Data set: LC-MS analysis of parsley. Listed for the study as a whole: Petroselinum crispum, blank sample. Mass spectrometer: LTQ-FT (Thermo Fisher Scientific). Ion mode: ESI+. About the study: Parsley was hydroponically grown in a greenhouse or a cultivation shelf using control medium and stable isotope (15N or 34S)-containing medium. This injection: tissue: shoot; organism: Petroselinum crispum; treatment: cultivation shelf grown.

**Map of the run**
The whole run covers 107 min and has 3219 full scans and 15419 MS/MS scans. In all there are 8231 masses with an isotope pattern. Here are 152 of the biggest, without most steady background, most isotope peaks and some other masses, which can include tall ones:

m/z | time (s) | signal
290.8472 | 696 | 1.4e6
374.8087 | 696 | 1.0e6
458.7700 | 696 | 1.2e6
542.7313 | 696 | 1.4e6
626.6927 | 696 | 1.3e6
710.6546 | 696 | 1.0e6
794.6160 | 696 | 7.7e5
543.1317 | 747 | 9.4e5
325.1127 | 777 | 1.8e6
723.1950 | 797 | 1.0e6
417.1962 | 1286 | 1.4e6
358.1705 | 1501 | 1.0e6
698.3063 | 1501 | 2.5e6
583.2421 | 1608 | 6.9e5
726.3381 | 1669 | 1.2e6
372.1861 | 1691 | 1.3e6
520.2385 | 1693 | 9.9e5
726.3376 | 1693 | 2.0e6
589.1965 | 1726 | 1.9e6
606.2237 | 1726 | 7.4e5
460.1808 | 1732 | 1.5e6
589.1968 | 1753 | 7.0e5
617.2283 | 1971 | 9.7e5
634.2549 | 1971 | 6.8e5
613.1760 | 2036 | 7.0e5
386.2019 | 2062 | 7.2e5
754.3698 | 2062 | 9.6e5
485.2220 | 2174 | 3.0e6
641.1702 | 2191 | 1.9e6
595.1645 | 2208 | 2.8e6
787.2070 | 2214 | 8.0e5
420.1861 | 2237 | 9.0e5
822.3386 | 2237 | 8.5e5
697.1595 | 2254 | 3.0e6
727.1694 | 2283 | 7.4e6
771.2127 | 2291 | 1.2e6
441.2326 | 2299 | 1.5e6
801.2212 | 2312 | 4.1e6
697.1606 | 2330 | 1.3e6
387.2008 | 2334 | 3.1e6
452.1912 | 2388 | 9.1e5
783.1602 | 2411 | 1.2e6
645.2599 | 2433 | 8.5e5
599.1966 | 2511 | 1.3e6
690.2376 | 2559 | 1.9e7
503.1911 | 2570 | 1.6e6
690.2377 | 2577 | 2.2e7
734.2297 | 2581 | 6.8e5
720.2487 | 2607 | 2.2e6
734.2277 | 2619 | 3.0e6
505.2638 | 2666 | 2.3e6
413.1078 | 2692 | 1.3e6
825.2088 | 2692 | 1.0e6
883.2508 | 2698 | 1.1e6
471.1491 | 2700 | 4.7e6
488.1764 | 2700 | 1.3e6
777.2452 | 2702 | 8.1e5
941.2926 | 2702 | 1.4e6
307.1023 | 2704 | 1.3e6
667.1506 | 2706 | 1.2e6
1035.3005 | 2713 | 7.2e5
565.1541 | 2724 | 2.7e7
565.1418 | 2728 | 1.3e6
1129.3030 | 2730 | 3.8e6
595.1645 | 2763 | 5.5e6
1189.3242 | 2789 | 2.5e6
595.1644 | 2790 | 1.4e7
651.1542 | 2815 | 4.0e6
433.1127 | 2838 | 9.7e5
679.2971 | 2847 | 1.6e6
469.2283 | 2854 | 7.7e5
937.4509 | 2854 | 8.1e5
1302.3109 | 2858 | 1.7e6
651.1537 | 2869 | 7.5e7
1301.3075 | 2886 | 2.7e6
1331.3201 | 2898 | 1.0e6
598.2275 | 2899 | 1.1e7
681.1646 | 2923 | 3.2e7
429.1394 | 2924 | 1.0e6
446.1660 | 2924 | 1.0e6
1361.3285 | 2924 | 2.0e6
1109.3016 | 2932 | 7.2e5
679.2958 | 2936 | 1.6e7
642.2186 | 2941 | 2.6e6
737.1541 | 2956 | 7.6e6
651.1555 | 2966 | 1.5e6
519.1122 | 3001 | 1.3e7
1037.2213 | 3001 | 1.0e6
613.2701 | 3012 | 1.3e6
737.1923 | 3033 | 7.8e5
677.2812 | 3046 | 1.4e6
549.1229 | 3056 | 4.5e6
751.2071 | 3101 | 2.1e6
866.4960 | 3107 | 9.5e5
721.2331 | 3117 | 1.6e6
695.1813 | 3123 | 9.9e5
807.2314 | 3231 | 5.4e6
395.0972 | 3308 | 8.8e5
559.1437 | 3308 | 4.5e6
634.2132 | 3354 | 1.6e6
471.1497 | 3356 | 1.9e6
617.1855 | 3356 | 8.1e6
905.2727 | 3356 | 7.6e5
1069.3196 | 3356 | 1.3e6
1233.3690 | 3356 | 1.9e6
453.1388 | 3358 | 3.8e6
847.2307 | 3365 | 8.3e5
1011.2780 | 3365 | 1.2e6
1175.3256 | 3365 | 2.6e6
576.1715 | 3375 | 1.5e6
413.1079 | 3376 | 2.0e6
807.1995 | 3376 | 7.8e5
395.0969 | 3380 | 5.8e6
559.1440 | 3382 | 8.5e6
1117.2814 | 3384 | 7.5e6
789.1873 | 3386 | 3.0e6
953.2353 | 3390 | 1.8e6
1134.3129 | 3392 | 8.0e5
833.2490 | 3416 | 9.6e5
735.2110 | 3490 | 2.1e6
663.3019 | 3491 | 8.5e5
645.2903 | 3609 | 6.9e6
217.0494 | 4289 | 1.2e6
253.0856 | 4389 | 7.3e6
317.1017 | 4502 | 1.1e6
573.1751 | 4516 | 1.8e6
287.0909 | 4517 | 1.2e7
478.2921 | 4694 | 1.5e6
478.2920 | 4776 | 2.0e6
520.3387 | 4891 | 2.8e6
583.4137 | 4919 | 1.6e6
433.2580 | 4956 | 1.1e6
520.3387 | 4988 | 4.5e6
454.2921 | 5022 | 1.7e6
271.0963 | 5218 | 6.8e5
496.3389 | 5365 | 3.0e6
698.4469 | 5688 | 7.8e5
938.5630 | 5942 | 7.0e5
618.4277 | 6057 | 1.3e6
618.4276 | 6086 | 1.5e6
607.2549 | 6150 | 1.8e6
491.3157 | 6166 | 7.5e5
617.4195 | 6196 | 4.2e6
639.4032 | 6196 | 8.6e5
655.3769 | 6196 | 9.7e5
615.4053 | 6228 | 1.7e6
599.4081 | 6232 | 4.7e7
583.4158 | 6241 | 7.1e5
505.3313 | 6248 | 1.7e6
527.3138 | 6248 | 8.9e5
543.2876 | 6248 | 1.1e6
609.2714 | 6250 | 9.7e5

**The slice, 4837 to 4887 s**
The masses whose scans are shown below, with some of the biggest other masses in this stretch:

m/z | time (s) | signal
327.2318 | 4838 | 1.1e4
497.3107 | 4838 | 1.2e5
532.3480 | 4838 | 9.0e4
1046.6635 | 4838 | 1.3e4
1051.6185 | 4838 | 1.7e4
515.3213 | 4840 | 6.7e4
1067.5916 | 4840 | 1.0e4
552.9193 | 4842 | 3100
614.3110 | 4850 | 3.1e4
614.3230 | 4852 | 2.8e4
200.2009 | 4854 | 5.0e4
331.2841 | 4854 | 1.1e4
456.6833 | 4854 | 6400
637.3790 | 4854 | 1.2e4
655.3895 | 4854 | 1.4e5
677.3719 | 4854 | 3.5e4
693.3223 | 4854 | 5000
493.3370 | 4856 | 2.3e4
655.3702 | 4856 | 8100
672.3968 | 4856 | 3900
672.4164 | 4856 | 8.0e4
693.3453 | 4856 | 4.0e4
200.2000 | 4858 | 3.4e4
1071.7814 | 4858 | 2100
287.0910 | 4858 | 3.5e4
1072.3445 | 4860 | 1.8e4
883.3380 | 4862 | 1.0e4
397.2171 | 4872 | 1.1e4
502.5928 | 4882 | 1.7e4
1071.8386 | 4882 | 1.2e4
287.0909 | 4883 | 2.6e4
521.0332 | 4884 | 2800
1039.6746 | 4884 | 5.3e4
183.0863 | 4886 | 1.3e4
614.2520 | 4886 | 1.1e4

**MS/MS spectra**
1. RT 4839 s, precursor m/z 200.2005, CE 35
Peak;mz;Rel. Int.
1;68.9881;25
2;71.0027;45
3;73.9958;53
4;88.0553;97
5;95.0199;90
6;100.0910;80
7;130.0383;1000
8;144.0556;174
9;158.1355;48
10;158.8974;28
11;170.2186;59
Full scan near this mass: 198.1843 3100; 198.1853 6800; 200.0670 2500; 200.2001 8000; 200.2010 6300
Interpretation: Tentative composition C12H26NO+. Much of the strong signal is not assigned to this ion. The spectrum may be mixed.

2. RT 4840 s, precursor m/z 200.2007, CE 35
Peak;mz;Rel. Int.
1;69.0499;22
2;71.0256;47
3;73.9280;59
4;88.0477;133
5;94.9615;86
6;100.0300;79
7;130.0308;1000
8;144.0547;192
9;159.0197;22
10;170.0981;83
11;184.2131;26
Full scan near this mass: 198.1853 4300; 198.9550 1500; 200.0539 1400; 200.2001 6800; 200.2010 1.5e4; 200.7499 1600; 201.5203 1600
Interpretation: Tentative composition C12H26NO+. Much of the strong signal is not assigned to this ion.

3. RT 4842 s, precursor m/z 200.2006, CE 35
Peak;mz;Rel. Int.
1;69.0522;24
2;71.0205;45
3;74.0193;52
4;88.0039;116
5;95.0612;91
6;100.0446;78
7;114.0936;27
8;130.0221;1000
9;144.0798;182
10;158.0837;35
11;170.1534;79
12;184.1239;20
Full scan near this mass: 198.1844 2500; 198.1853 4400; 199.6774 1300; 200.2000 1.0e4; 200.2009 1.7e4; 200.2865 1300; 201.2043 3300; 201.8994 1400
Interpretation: Tentative composition C12H26NO+. This scan alone may not settle the call. Much of the strong signal is not assigned to this ion.

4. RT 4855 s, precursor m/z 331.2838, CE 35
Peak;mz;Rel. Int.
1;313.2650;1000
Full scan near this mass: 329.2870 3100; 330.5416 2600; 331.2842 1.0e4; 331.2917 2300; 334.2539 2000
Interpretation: Tentative composition C19H39O4+. This scan alone may not settle the call. Much of the strong signal is not assigned to this ion.

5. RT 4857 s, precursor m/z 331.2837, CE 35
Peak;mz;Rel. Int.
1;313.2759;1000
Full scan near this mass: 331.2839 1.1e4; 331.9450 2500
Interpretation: Tentative composition C19H39O4+.

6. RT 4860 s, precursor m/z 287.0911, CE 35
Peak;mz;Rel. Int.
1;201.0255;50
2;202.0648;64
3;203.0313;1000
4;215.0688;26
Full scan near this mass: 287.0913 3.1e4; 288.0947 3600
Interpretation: Tentative composition C16H15O5+. This scan alone may not settle the call. Much of the strong signal is not assigned to this ion.

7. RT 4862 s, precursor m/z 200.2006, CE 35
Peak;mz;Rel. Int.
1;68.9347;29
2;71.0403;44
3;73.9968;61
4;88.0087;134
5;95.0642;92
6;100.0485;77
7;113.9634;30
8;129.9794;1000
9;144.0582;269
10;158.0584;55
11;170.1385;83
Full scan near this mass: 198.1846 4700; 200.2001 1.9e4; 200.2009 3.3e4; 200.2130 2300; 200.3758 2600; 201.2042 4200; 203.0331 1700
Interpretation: Tentative composition C12H26NO+. Much of the strong signal is not assigned to this ion.

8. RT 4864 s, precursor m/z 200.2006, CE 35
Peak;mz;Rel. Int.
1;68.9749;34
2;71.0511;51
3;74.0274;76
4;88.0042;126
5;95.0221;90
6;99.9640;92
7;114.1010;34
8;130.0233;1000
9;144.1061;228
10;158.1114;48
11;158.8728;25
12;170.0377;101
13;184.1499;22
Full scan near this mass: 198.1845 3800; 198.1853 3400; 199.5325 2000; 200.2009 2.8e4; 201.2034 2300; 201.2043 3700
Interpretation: Tentative composition C12H26NO+. Much of the strong signal is not assigned to this ion.

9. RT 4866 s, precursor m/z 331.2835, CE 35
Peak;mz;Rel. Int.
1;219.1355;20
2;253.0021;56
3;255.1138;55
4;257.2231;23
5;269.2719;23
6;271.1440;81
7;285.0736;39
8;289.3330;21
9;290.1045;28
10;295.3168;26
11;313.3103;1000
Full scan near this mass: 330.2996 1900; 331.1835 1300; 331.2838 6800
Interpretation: Tentative composition C19H39O4+. This scan alone may not settle the call. Much of the strong signal is not assigned to this ion.

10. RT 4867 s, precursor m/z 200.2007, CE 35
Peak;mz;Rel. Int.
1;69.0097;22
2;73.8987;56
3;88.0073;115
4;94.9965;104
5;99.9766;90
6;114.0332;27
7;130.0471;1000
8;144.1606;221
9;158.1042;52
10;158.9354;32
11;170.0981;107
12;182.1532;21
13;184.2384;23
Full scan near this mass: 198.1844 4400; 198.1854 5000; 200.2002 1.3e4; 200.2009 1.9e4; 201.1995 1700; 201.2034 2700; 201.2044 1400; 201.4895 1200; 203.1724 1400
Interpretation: Tentative composition C12H26NO+. Much of the strong signal is not assigned to this ion.

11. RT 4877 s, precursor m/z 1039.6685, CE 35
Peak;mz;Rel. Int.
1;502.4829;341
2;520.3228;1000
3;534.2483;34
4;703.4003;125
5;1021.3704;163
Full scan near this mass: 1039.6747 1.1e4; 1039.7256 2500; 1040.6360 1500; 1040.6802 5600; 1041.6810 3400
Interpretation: Tentative composition C52H101N2O14P2+. Another ion of the same compound would help confirm this. Much of the strong signal is not assigned to this ion.

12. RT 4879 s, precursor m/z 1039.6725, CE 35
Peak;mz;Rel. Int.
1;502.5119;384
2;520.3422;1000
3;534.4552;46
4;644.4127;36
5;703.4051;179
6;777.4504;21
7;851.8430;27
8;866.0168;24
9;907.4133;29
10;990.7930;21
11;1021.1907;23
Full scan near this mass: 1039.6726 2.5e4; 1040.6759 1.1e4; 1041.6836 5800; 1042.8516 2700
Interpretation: Tentative composition C52H101N2O14P2+. Another ion of the same compound would help confirm this. Much of the strong signal is not assigned to this ion.

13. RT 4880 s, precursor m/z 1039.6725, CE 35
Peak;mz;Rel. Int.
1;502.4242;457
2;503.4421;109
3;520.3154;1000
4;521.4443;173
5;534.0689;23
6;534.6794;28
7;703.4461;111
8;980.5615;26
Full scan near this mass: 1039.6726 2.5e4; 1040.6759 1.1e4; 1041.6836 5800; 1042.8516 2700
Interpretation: Tentative composition C52H101N2O14P2+. Another ion of the same compound would help confirm this. Much of the strong signal is not assigned to this ion.

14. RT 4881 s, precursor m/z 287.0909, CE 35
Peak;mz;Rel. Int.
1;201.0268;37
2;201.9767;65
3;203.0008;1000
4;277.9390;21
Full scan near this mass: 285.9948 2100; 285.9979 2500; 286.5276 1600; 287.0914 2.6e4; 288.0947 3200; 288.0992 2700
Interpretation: Composition C16H15O5+; not identified further. This scan alone may not settle the call. Much of the strong signal is not assigned to this ion.

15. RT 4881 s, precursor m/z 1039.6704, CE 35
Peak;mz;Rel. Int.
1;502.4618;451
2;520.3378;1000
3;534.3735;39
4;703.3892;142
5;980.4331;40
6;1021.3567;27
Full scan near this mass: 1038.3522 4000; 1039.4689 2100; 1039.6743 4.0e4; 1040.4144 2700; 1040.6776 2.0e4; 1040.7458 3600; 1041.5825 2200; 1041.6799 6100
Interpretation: Tentative composition C52H101N2O14P2+. Another ion of the same compound would help confirm this. Much of the strong signal is not assigned to this ion.

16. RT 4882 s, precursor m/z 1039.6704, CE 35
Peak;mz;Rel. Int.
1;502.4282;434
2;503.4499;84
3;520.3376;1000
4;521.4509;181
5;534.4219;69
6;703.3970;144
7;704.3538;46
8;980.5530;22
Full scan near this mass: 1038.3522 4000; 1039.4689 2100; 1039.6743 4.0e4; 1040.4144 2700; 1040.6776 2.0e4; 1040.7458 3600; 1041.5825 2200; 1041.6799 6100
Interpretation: Tentative composition C52H101N2O14P2+. Another ion of the same compound would help confirm this. Much of the strong signal is not assigned to this ion.

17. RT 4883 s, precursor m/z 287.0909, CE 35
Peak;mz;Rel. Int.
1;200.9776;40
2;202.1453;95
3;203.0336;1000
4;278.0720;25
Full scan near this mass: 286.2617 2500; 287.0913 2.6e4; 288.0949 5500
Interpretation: Composition C16H15O5+; not identified further. Estimated probability 0.95. Class: Coumarins and derivatives.
Possible structures for C16H14O5 [M+H]+ (probability): Oxypeucedanin, CC1(C)OC1COc1c2ccoc2cc2oc(=O)ccc12, p=35% | Pabulenol, C=C(C)C(O)COc1c2ccoc2cc2oc(=O)ccc12, p=5% | other, p=60%
Peak assignments: 203.0336 = C11H7O4+ loss of C5H8O

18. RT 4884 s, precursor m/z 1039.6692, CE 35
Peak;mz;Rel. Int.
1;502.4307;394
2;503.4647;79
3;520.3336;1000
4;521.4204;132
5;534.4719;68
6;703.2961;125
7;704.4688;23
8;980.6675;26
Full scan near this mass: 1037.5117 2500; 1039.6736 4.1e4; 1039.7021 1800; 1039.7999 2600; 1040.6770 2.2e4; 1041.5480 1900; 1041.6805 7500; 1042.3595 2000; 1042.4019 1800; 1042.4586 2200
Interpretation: Tentative composition C52H101N2O14P2+. Another ion of the same compound would help confirm this. Much of the strong signal is not assigned to this ion.

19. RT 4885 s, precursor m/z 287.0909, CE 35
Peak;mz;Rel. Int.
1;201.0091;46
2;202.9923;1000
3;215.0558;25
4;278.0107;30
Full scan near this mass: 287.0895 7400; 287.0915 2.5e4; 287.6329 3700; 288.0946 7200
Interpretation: Composition C16H15O5+; not identified further. This scan alone may not settle the call. Much of the strong signal is not assigned to this ion.

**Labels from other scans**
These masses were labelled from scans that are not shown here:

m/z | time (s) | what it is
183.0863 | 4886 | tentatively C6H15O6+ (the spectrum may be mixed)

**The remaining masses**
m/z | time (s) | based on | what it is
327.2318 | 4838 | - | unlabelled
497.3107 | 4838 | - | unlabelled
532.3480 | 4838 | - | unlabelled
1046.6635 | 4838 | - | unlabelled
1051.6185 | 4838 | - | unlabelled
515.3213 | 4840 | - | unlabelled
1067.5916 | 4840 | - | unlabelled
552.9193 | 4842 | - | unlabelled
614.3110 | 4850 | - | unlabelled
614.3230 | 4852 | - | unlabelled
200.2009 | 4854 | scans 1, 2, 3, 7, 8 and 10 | tentatively C12H26NO+ (the spectrum may be mixed)
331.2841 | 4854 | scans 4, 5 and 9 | tentatively C19H39O4+ (the spectrum may be mixed)
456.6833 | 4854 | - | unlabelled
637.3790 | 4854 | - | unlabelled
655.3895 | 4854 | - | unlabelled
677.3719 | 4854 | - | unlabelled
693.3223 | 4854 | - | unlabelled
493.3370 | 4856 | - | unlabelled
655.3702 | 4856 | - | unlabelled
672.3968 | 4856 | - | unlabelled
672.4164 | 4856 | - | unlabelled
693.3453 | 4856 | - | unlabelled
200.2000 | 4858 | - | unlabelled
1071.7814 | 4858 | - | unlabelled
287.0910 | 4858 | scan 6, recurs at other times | tentatively C16H15O5+ (the spectrum may be mixed) (perhaps background, or a peak's tail)
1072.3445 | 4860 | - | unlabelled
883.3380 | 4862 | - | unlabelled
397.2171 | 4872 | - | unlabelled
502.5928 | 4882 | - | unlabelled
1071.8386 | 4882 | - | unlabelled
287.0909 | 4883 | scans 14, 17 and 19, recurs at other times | probably C16H15O5+ (the spectrum may be mixed) (perhaps background, or a peak's tail)
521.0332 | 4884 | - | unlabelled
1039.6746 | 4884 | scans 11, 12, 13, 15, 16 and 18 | tentatively C52H101N2O14P2+ (the spectrum may be mixed)
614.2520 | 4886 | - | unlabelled